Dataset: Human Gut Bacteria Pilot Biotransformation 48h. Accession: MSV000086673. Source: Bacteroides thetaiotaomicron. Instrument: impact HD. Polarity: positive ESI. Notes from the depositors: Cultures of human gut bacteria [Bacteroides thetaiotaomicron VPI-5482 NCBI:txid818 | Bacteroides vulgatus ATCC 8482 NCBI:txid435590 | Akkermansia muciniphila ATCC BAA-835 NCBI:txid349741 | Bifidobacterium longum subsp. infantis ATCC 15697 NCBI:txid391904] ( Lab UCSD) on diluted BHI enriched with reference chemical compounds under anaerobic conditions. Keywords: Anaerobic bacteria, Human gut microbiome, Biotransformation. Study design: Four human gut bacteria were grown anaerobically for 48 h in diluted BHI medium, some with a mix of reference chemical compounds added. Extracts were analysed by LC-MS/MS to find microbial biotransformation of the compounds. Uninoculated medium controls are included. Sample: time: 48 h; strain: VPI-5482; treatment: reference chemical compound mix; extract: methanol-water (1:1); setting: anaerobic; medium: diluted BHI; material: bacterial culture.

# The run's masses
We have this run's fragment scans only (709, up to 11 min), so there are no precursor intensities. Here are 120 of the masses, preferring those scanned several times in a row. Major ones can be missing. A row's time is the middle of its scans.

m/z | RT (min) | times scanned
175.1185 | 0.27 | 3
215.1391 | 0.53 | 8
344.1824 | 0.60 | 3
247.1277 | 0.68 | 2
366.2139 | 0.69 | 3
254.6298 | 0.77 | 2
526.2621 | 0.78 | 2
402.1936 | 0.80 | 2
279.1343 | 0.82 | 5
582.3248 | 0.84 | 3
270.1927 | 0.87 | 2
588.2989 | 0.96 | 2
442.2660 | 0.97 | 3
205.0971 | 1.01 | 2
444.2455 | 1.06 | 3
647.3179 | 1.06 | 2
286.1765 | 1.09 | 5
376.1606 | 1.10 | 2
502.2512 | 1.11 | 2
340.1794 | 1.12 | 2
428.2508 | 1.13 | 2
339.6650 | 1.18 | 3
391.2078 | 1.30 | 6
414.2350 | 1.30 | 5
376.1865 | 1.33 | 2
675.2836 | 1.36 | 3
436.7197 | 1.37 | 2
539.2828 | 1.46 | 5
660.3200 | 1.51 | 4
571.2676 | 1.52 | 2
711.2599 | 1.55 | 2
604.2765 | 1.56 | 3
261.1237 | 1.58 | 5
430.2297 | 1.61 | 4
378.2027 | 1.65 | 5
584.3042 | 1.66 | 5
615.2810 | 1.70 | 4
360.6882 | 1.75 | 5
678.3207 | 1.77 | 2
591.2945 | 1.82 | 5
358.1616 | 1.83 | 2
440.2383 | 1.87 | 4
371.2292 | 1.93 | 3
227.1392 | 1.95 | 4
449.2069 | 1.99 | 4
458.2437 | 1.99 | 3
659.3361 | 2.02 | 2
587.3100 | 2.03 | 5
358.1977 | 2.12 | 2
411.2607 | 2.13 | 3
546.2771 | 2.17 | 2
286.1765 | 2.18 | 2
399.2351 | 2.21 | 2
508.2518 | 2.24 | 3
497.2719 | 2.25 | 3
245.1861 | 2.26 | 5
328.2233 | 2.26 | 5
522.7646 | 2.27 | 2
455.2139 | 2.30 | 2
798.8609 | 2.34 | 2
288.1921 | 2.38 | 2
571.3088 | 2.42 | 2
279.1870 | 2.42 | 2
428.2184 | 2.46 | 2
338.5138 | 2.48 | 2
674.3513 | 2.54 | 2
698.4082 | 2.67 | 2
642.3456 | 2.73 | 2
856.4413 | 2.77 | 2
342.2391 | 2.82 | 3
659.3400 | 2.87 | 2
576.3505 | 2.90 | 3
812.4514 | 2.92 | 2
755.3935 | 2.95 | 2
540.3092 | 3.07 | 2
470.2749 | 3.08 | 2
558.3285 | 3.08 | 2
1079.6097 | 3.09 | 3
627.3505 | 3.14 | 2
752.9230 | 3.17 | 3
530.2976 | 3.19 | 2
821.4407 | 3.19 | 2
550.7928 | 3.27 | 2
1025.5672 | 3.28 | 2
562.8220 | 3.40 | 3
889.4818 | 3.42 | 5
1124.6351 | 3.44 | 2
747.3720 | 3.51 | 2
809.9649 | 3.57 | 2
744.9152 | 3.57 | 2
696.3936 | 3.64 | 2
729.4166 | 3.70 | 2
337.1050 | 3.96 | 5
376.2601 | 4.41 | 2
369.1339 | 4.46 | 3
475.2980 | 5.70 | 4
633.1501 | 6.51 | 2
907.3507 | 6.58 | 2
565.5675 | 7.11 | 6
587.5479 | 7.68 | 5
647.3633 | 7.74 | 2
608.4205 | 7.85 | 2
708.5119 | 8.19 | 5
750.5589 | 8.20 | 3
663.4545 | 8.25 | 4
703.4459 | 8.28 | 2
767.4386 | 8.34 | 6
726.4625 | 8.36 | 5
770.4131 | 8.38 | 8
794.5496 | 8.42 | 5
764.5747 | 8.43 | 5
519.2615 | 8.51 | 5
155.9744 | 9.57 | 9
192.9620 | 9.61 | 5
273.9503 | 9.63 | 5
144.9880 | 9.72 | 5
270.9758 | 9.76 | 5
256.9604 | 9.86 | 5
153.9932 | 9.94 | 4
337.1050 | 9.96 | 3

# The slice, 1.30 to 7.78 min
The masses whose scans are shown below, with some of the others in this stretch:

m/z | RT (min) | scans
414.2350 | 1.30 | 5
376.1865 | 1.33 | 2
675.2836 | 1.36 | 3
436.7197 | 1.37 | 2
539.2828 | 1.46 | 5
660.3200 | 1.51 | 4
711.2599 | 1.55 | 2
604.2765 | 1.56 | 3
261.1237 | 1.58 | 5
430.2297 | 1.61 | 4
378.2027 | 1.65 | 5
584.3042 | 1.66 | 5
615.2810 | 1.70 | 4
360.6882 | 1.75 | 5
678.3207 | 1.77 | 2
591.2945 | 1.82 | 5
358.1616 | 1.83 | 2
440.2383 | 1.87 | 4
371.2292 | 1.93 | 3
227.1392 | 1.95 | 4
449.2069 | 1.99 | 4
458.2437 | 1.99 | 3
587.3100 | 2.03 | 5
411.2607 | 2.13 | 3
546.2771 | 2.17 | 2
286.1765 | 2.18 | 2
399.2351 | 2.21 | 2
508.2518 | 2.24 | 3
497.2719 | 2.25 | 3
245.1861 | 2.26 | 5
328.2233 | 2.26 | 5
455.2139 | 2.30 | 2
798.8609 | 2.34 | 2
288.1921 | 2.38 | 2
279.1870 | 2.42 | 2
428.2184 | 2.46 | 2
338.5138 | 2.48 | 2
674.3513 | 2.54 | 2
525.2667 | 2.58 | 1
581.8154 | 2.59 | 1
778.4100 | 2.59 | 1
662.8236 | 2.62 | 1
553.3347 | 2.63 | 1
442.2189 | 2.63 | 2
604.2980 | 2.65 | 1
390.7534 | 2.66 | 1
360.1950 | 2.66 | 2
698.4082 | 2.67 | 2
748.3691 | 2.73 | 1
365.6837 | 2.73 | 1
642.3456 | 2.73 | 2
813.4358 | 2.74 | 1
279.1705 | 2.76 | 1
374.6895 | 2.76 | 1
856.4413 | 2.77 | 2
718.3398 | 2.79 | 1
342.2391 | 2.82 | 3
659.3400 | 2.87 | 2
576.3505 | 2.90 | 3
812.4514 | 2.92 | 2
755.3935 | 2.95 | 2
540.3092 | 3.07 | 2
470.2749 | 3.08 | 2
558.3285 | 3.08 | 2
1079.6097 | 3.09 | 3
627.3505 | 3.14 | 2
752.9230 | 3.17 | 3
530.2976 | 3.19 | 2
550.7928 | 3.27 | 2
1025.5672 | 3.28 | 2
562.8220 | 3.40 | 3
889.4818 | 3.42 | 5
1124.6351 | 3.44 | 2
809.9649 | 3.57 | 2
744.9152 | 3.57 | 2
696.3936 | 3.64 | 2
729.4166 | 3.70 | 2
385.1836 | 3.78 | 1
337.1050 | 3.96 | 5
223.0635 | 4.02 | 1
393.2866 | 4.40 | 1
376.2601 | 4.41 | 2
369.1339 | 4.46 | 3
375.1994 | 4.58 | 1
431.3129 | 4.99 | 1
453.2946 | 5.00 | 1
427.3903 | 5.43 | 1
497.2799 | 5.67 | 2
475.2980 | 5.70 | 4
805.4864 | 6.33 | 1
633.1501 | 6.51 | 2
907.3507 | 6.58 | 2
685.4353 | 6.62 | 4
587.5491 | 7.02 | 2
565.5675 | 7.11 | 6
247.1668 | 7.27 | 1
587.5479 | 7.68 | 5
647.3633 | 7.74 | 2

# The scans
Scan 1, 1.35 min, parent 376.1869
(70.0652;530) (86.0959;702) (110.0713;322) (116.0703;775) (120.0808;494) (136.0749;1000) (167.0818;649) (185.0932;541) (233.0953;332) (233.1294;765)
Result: Tentatively Pro-Tyr-Pro, O=C(NC(Cc1ccc(O)cc1)C(=O)N1CCCC1C(=O)O)C1CCCN1 or a related isomer (C19H25N3O5, [M+H]+). This scan alone may not settle the call.
Ranked candidates for C19H25N3O5 [M+H]+:
  23% Pro-Tyr-Pro, O=C(NC(Cc1ccc(O)cc1)C(=O)N1CCCC1C(=O)O)C1CCCN1
  3% Tyr-Pro-Pro, NC(Cc1ccc(O)cc1)C(=O)N1CCCC1C(=O)N1CCCC1C(=O)O
  74% something else
Peaks:
  233.1294 C13H17N2O2+
  233.0953 C17H13O+
  167.0818 C8H11N2O2+
  136.0749 C8H10NO+
  120.0808 C8H10N+
  116.0703 C5H10NO2+
  110.0713 C5H8N3+
  86.0959 C5H12N+
  70.0652 C4H8N+

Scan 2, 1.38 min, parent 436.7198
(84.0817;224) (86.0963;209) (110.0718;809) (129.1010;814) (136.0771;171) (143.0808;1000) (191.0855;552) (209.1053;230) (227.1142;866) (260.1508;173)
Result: Fragments with one fitting formula: 86.0963 C5H12N+. Formula: undetermined. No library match.

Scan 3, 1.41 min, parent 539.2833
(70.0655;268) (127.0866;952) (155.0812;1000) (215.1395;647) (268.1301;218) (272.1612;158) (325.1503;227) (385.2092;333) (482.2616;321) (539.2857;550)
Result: Fragments with one fitting formula: 155.0812 C7H11N2O2+, 127.0866 C6H11N2O+, 70.0655 C4H8N+. Ranked ion formulas (unconfirmed): C24H39N6O8+, score 0.24. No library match.

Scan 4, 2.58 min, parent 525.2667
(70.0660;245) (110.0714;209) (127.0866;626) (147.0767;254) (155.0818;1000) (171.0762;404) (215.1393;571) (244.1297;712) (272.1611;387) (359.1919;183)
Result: Ion C23H37N6O8+, likely [M+H]+ of C23H36N6O8; structure open. This scan alone may not settle the call.
Peaks:
  359.1919 C15H27N4O6+
  272.1611 C12H22N3O4+
  244.1297 C10H18N3O4+
  215.1393 C10H19N2O3+
  171.0762 C7H11N2O3+
  155.0818 C7H11N2O2+
  147.0767 C5H11N2O3+
  127.0866 C6H11N2O+
  110.0714 C5H8N3+
  70.0660 C4H8N+

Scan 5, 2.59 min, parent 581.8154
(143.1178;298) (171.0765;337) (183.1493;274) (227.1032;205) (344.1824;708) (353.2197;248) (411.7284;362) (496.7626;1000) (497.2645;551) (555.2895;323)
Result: Fragments with one fitting formula: 171.0765 C7H11N2O3+, 143.1178 C7H15N2O+. Formula: undetermined. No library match.

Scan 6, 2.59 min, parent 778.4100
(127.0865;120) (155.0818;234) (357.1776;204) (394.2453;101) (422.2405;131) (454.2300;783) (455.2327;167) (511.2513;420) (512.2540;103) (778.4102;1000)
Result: Ion C35H56N9O11+, likely [M+H]+ of C35H55N9O11; structure open.
Ranked candidates for C35H55N9O11 [M+H]+:
  11% CC(C)CC(NC(=O)C1CCCN1C(=O)CN)C(=O)NCC(=O)N1CCCC1C(=O)N1CC(O)CC1C(=O)NCC(=O)N1CCCC1C(=O)NC(C)C(=O)O (in silico)
  89% something else
Peaks:
  778.4102 precursor
  511.2513 C22H35N6O8+
  155.0818 C7H11N2O2+
  127.0865 C6H11N2O+

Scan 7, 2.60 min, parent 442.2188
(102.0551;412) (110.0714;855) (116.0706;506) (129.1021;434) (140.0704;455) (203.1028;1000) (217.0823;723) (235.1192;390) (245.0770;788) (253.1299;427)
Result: Fragments with one fitting formula: 140.0704 C7H10NO2+, 129.1021 C6H13N2O+, 116.0706 C5H10NO2+, 110.0714 C5H8N3+, 102.0551 C4H8NO2+. Ranked ion formulas (unconfirmed): C20H32N3O8+, score 0.47. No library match.

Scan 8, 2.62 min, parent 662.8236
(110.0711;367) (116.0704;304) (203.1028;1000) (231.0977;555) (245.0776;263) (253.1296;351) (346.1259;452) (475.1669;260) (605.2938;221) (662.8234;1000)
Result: Fragments with one fitting formula: 116.0704 C5H10NO2+, 110.0711 C5H8N3+. Formula: undetermined. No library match.

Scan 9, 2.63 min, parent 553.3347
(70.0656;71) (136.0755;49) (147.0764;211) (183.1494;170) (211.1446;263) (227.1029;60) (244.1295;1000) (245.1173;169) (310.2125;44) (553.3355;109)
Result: Tentatively CC(C)CC(N)C(=O)N1CCCC1C(=O)NC(C(=O)N1CCCC1C(=O)NC(CCC(N)=O)C(=O)O)C(C)C or a related isomer (C26H44N6O7, [M+H]+).
Peaks:
  553.3355 precursor
  310.2125 C16H28N3O3+
  245.1173 C15H17O3+
  244.1295 C10H18N3O4+
  227.1029 C10H15N2O4+
  211.1446 C11H19N2O2+
  183.1494 C10H19N2O+
  147.0764 C5H11N2O3+
  136.0755 C8H10NO+
  70.0656 C4H8N+

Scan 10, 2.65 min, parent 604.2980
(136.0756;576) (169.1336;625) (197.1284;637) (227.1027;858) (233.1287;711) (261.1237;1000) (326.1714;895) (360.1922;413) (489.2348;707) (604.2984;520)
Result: Likely beta-casochemotide-1, CC(C)C(NC(=O)C1CCCN1C(=O)C(N)Cc1ccc(O)cc1)C(=O)NC(CCC(=O)O)C(=O)N1CCCC1C(=O)O or a close isomer (C29H41N5O9, [M+H]+).
Peaks:
  604.2984 precursor
  489.2348 C24H33N4O7+
  360.1922 C19H26N3O4+
  326.1714 C15H24N3O5+
  261.1237 C14H17N2O3+
  233.1287 C13H17N2O2+
  227.1027 C10H15N2O4+
  197.1284 C10H17N2O2+
  169.1336 C9H17N2O+
  136.0756 C8H10NO+

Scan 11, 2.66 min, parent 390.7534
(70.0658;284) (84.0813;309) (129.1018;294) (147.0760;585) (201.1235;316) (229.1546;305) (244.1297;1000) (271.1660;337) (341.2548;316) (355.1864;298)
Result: Fragments with one fitting formula: 147.0760 C5H11N2O3+, 84.0813 C5H10N+. Formula: undetermined. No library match.

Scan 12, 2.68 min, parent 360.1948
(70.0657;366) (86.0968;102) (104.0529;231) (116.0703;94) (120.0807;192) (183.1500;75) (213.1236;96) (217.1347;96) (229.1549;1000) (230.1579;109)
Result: Tentatively Met-Pro-Ile, CCC(C)C(NC(=O)C1CCCN1C(=O)C(N)CCSC)C(=O)O or a related isomer (C16H29N3O4S, [M+H]+).
Ranked candidates for C16H29N3O4S [M+H]+:
  11% Met-Pro-Ile, CCC(C)C(NC(=O)C1CCCN1C(=O)C(N)CCSC)C(=O)O
  5% Met-Pro-Leu, CSCCC(N)C(=O)N1CCCC1C(=O)NC(CC(C)C)C(=O)O
  84% something else
Peaks:
  229.1549 C11H21N2O3+
  213.1236 C10H17N2O3+
  183.1500 C10H19N2O+
  120.0807 C8H10N+
  116.0703 C5H10NO2+
  104.0529 C4H10NS+
  86.0968 C5H12N+
  70.0657 C4H8N+

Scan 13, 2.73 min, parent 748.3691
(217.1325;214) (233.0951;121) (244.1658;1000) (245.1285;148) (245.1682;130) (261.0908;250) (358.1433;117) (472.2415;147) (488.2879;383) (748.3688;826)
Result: Likely CSCCC(NC(=O)C(N)CCC(=O)O)C(=O)N1CCCC1C(=O)NC(Cc1ccccc1)C(=O)N1CCCC1C(=O)NC(CCCCN)C(=O)O or a close isomer (C35H53N7O9S, [M+H]+). Class: Polypeptides.
Peaks:
  245.1285 C14H17N2O2+
  244.1658 C11H22N3O3+
  217.1325 C11H15N5+•

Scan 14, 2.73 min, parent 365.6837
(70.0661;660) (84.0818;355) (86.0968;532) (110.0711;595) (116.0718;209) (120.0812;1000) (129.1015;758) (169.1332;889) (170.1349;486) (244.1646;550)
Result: Fragments with one fitting formula: 120.0812 C8H10N+, 110.0711 C5H8N3+, 86.0968 C5H12N+. Formula: undetermined. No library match.

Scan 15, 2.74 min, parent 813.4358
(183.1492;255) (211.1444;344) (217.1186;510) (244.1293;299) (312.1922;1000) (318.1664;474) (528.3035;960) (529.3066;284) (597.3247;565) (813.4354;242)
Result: Ion C36H61N8O13+, likely [M+H]+ of C36H60N8O13; structure open.
Peaks:
  813.4354 precursor
  244.1293 C10H18N3O4+
  217.1186 C9H17N2O4+
  211.1444 C11H19N2O2+
  183.1492 C10H19N2O+

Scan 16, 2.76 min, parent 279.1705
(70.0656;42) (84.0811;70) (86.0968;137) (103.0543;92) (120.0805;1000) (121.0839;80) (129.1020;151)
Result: Tentatively 2-[[(2S)-2-amino-3-phenylpropanoyl]amino]hexanoic acid, CCCCC(NC(=O)C(N)Cc1ccccc1)C(=O)O or a related isomer (C15H22N2O3, [M+H]+). Class: Carboxylic acids and derivatives.
Peaks:
  129.1020 C6H13N2O+
  120.0805 C8H10N+
  103.0543 C8H7+
  86.0968 C5H12N+
  84.0811 C5H10N+
  70.0656 C4H8N+

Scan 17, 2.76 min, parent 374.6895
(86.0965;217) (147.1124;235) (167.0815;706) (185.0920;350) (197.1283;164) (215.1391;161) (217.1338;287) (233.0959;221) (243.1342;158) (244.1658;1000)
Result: Fragments with one fitting formula: 167.0815 C8H11N2O2+, 147.1124 C6H15N2O2+, 86.0965 C5H12N+. Formula: undetermined. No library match.

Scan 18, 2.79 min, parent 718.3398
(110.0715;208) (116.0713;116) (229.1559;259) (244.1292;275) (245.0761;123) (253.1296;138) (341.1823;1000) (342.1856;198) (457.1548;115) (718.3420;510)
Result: Fragments with one fitting formula: 110.0715 C5H8N3+. Formula: undetermined. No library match.

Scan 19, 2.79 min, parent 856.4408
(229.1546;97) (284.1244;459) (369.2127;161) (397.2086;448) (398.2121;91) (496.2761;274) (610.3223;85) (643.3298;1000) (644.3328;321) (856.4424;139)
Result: Ion C37H62N9O14+, likely [M+H]+ of C37H61N9O14; structure open.
Ranked candidates for C37H61N9O14 [M+H]+:
  7% CCC(C)C(NC(=O)C(CCC(=O)O)NC(=O)CNC(=O)C1CCCN1C(=O)C(NC(=O)C(N)CC(N)=O)C(C)C)C(=O)NC(C(=O)NC(CCC(=O)O)C(=O)O)C(C)C (in silico)
  4% CC(C)CC(NC(=O)C(CCC(=O)O)NC(=O)CNC(=O)C1CCCN1C(=O)C(NC(=O)C(N)CC(N)=O)C(C)C)C(=O)NC(C(=O)NC(CCC(=O)O)C(=O)O)C(C)C (in silico)
  89% something else
Peaks:
  856.4424 precursor
  610.3223 C31H48NO11+
  229.1546 C11H21N2O3+

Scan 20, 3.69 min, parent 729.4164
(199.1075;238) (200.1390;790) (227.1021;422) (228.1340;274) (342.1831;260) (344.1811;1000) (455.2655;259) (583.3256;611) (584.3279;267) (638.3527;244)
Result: Mass differences fit C3H9NO2 to 638.3527. Formula: undetermined. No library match.

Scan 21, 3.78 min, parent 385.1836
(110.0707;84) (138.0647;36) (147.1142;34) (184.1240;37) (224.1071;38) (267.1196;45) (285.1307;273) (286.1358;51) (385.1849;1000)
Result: Fragments with one fitting formula: 110.0707 C5H8N3+. Ranked ion formulas (unconfirmed): C17H30NaO8+, score 0.40. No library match.

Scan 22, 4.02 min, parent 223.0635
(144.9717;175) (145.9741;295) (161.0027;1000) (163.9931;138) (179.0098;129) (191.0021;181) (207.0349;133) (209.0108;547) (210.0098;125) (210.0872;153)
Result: Probably not a sample metabolite as such: iron adduct ion, FeC8H18NONa+.

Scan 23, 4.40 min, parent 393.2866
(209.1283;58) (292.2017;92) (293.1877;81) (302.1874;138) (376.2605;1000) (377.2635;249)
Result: Tentatively CC(C)(C)C(=O)Nc1cc(NC(=O)C(C)(C)C)cc(NC(=O)C(C)(C)C)c1 (C21H33N3O3, [M+NH4]+). Class: Benzene and substituted derivatives.
Ranked candidates for C21H33N3O3 [M+NH4]+:
  67% CC(C)(C)C(=O)Nc1cc(NC(=O)C(C)(C)C)cc(NC(=O)C(C)(C)C)c1
  5% N-[3,5-bis(2-methylbutanoylamino)phenyl]-2-methylbutanamide, CCC(C)C(=O)Nc1cc(NC(=O)C(C)CC)cc(NC(=O)C(C)CC)c1
  28% something else
Peaks:
  376.2605 C21H34N3O3+ (loss of NH3)
  302.1874 C19H26O3+•
  292.2017 C16H26N3O2+
  209.1283 C11H17N2O2+

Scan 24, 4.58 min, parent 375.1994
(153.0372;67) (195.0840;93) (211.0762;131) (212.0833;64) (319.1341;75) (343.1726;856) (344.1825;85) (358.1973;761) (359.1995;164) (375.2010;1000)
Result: Best ion formula, uncertain: C22H31O3S+.
Ranked candidates for C22H30O3S [M+H]+:
  24% Cc1cc(S(=O)c2cc(C)c(O)c(C(C)(C)C)c2)cc(C(C)(C)C)c1O
  23% Cc1cc(O)c(C(C)(C)C)cc1S(=O)c1cc(C(C)(C)C)c(O)cc1C
  4% Cc1cc(O)cc(C(C)(C)C)c1S(=O)c1c(C)cc(O)cc1C(C)(C)C
  49% something else
Peaks:
  375.2010 precursor
  358.1973 C22H30O2S+•
  343.1726 C21H27O2S+ (loss of CH4O)
  211.0762 C14H11O2+
  195.0840 C11H15OS+
  153.0372 C8H9OS+

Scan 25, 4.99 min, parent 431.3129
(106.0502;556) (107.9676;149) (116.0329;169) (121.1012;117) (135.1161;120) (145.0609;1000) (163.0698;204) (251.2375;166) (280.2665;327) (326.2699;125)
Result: Tentatively N-3-hydroxy-13-methyl-hexadecanoyl glycyl-serine, CC(C)CCCCCCCCCCCC(O)CC(=O)NCC(=O)NC(CO)C(=O)O or a related isomer (C22H42N2O6, [M+H]+).
Peaks:
  326.2699 C19H36NO3+
  251.2375 C17H31O+
  145.0609 C5H9N2O3+
  135.1161 C10H15+
  121.1012 C9H13+
  106.0502 C3H8NO3+

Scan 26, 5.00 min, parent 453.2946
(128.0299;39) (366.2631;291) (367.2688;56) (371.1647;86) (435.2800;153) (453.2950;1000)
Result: Comes out with scan 25, and the two masses fit one molecule, C22H42N2O6, as [M+H]+ there and [M+Na]+ here. That would make the ion C22H42N2NaO6+.

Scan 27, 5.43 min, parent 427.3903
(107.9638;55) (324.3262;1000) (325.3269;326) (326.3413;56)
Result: Tentatively carboxymethyl-dimethyl-[3-(octadecanoylamino)propyl]azanium, CCCCCCCCCCCCCCCCCC(=O)NCCC[N+](C)(C)CC(=O)[O-] or a related isomer (C25H50N2O3, [M+H]+).
Peaks:
  326.3413 C21H44NO+
  324.3262 C21H42NO+

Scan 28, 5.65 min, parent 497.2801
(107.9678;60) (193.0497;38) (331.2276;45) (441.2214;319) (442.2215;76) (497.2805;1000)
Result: Best ion formula, uncertain: C24H41N4O5S+. This scan alone may not settle the call.

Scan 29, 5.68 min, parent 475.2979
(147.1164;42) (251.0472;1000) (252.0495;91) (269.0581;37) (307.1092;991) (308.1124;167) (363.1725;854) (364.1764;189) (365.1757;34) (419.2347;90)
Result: Ion C28H44O4P+, likely [M+H]+ of C28H43O4P; structure open.
Peaks:
  419.2347 C24H36O4P+ (loss of C4H8)
  363.1725 C20H28O4P+
  307.1092 C16H20O4P+
  251.0472 C12H12O4P+
  147.1164 C11H15+

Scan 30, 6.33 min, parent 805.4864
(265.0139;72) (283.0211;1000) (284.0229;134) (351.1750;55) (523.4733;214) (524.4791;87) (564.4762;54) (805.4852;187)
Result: Probably PI 30:0, C39H75O13P, as [M+Na]+.
Peaks:
  805.4852 precursor
  523.4733 C33H63O4+
  351.1750 C26H23O+

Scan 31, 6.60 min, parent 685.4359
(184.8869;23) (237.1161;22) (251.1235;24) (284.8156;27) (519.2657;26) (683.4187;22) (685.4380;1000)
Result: Ion formula C42H63NaO4P+; adduct and structure open. This ion alone may not settle the call.

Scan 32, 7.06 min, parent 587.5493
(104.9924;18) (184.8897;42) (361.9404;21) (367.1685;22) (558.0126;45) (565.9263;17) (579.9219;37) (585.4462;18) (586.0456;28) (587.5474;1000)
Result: Reads as inorganic or metal-containing ion. This scan alone may not settle the call.

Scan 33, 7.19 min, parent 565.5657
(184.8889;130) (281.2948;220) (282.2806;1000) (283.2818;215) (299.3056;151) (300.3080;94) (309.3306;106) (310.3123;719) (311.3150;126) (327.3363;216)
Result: Best ion formula, uncertain: C36H73N2O2+. The call may need more than this one scan.

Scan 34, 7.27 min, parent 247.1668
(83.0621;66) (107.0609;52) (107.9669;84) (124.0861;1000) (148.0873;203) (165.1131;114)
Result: Ion formula C12H19N6+; adduct and structure open. This scan alone may not settle the call.
Peaks:
  165.1131 C8H13N4+ (loss of C4H6N2)
  148.0873 C8H10N3+ (loss of C4H9N3)
  124.0861 C6H10N3+
  107.0609 C6H7N2+

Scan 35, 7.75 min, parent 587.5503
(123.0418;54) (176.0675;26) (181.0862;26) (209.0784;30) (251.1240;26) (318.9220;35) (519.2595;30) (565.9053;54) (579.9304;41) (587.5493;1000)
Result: Reads as inorganic or metal-containing ion. This scan alone may not settle the call.

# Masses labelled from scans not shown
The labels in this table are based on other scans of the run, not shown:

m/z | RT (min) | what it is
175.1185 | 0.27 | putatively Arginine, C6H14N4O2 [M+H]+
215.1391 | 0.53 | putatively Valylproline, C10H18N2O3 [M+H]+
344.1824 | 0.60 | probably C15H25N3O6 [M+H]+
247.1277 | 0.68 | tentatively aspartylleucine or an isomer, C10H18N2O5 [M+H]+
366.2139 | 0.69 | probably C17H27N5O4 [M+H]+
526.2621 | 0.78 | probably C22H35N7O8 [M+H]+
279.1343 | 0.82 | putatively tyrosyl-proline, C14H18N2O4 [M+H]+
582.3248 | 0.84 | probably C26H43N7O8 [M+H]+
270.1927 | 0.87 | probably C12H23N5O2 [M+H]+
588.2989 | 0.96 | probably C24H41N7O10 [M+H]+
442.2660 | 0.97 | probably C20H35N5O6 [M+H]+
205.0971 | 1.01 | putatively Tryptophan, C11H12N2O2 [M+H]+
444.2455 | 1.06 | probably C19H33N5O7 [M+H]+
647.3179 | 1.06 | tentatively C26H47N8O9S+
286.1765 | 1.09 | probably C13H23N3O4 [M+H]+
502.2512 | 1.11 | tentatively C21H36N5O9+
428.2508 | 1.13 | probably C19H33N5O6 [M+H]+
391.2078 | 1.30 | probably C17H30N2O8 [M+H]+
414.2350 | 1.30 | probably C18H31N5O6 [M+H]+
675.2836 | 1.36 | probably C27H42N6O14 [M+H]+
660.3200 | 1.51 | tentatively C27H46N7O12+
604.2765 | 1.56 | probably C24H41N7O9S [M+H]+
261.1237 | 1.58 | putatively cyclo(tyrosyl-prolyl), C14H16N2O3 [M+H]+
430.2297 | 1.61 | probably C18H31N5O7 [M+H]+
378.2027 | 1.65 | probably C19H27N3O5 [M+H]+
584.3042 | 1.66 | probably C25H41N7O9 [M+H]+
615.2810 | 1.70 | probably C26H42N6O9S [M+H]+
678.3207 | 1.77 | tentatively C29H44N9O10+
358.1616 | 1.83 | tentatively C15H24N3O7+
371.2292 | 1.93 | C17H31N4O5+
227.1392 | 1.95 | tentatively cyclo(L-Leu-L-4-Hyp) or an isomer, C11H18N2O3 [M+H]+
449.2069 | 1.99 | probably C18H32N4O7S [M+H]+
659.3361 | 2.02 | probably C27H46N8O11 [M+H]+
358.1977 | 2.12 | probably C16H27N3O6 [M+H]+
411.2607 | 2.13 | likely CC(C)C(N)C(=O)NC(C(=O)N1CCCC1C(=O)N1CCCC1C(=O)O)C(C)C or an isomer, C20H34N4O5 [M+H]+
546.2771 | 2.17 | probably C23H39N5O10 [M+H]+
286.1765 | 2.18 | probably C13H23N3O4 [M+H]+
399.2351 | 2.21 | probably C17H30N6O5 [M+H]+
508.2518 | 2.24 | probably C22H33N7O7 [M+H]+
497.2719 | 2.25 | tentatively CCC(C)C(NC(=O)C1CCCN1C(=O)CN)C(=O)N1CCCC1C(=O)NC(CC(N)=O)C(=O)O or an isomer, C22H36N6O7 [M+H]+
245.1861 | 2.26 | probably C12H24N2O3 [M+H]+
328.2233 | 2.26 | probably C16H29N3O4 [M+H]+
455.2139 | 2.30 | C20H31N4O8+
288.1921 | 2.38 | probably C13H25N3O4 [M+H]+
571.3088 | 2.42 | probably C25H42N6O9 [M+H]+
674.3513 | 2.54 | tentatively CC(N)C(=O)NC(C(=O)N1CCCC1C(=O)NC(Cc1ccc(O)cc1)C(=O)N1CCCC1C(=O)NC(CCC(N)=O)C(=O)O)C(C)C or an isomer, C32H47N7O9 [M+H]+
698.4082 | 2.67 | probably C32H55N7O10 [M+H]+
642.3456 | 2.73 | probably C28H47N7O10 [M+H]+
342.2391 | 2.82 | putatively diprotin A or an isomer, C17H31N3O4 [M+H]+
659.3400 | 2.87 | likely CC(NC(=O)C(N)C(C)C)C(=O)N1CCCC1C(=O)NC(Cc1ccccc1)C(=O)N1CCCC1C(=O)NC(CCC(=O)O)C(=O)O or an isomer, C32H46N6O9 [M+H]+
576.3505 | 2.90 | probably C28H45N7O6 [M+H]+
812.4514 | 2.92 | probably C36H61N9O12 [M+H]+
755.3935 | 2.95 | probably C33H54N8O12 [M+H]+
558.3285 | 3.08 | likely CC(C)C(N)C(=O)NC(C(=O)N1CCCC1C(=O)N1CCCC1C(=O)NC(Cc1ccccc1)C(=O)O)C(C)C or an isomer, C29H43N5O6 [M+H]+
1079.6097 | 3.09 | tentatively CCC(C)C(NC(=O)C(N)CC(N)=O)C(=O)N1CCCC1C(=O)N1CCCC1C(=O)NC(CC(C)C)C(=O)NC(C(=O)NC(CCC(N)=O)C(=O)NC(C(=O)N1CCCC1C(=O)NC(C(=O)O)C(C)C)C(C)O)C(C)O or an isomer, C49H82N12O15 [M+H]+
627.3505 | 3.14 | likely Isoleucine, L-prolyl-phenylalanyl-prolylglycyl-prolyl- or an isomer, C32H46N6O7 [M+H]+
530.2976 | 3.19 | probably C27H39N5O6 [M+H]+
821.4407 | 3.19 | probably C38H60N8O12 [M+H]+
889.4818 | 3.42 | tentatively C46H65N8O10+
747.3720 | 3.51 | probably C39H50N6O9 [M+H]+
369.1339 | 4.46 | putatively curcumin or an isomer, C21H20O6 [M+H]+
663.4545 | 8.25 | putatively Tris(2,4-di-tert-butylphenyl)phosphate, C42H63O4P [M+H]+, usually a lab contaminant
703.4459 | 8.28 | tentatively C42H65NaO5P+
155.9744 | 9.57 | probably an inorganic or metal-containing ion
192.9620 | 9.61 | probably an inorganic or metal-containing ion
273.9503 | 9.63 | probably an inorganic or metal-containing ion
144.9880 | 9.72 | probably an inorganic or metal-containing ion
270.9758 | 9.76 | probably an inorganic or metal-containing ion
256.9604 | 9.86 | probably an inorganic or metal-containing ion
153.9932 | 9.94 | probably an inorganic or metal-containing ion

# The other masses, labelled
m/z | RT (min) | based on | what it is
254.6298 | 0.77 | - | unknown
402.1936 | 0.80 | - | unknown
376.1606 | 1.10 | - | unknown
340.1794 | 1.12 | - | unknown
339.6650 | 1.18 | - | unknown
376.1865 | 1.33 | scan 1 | tentatively Pro-Tyr-Pro or an isomer, C19H25N3O5 [M+H]+
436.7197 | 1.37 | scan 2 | unknown
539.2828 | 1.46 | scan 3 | unknown
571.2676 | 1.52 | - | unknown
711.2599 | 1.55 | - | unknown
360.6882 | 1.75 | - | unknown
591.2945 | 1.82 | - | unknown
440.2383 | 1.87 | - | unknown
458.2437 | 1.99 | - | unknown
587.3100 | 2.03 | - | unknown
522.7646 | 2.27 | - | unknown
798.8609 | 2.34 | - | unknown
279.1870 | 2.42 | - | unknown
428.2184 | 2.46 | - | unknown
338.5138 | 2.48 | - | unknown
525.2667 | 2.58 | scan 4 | probably C23H36N6O8 [M+H]+
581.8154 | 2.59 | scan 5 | unknown
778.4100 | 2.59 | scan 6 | probably C35H55N9O11 [M+H]+
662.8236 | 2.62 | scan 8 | unknown
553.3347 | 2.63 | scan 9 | tentatively CC(C)CC(N)C(=O)N1CCCC1C(=O)NC(C(=O)N1CCCC1C(=O)NC(CCC(N)=O)C(=O)O)C(C)C or an isomer, C26H44N6O7 [M+H]+
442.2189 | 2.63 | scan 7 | unknown
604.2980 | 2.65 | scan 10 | likely beta-casochemotide-1 or an isomer, C29H41N5O9 [M+H]+
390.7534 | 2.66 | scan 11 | unknown
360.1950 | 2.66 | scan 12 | tentatively Met-Pro-Ile or an isomer, C16H29N3O4S [M+H]+
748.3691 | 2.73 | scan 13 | likely CSCCC(NC(=O)C(N)CCC(=O)O)C(=O)N1CCCC1C(=O)NC(Cc1ccccc1)C(=O)N1CCCC1C(=O)NC(CCCCN)C(=O)O or an isomer, C35H53N7O9S [M+H]+
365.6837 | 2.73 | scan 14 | unknown
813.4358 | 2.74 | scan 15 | probably C36H60N8O13 [M+H]+
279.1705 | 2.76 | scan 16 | tentatively 2-[[(2S)-2-amino-3-phenylpropanoyl]amino]hexanoic acid or an isomer, C15H22N2O3 [M+H]+
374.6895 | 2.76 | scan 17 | unknown
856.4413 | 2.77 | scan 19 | probably C37H61N9O14 [M+H]+
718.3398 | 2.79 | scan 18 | unknown
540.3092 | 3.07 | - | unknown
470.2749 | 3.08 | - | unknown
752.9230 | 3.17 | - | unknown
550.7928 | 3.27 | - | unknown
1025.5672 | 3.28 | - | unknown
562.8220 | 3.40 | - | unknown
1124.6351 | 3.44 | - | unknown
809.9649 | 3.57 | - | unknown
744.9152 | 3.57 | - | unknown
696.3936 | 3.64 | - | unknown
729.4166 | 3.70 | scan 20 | unknown
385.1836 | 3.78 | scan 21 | unknown
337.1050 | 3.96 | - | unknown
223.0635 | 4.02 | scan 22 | probably an iron adduct ion
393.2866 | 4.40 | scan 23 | tentatively CC(C)(C)C(=O)Nc1cc(NC(=O)C(C)(C)C)cc(NC(=O)C(C)(C)C)c1, C21H33N3O3 [M+NH4]+, usually a lab contaminant
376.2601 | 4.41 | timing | probably [M+H]+ of the molecule that gives 393.2866 (C21H33N3O3), usually a lab contaminant
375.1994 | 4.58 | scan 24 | tentatively C22H31O3S+
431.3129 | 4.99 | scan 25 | tentatively N-3-hydroxy-13-methyl-hexadecanoyl glycyl-serine or an isomer, C22H42N2O6 [M+H]+
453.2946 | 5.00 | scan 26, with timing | probably [M+Na]+ of the molecule that gives 431.3129 (C22H42N2O6)
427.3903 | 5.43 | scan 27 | tentatively carboxymethyl-dimethyl-[3-(octadecanoylamino)propyl]azanium or an isomer, C25H50N2O3 [M+H]+, usually a lab contaminant
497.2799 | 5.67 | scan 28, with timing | tentatively C24H41N4O5S+, though it may just be [M+Na]+ of the molecule that gives 475.2980 (C28H43O4P)
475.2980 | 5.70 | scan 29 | probably C28H43O4P [M+H]+
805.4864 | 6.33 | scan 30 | likely PI 30:0, C39H75O13P [M+Na]+
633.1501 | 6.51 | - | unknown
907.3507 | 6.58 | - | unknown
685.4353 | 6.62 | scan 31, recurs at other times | probably C42H63NaO4P+ (perhaps background, or a peak's tail)
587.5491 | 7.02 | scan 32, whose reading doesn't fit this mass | unknown
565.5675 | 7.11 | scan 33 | tentatively C36H73N2O2+
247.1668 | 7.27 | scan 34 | probably C12H19N6+
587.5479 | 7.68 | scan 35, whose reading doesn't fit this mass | unknown
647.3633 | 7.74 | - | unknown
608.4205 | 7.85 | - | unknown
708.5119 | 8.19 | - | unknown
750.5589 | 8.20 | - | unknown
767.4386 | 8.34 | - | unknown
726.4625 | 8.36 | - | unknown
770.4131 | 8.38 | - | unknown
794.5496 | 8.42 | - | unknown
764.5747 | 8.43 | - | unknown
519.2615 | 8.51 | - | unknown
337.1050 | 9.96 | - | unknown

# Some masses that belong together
- At 4.40 min, 2 masses probably come from one molecule, tentatively CC(C)(C)C(=O)Nc1cc(NC(=O)C(C)(C)C)cc(NC(=O)C(C)(C)C)c1 (C21H33N3O3), usually a lab contaminant: 393.2866 [M+NH4]+ and 376.2601 [M+H]+.
- At 4.99 min, 2 masses probably come from one molecule, tentatively N-3-hydroxy-13-methyl-hexadecanoyl glycyl-serine or an isomer (C22H42N2O6): 431.3129 [M+H]+ and 453.2946 [M+Na]+.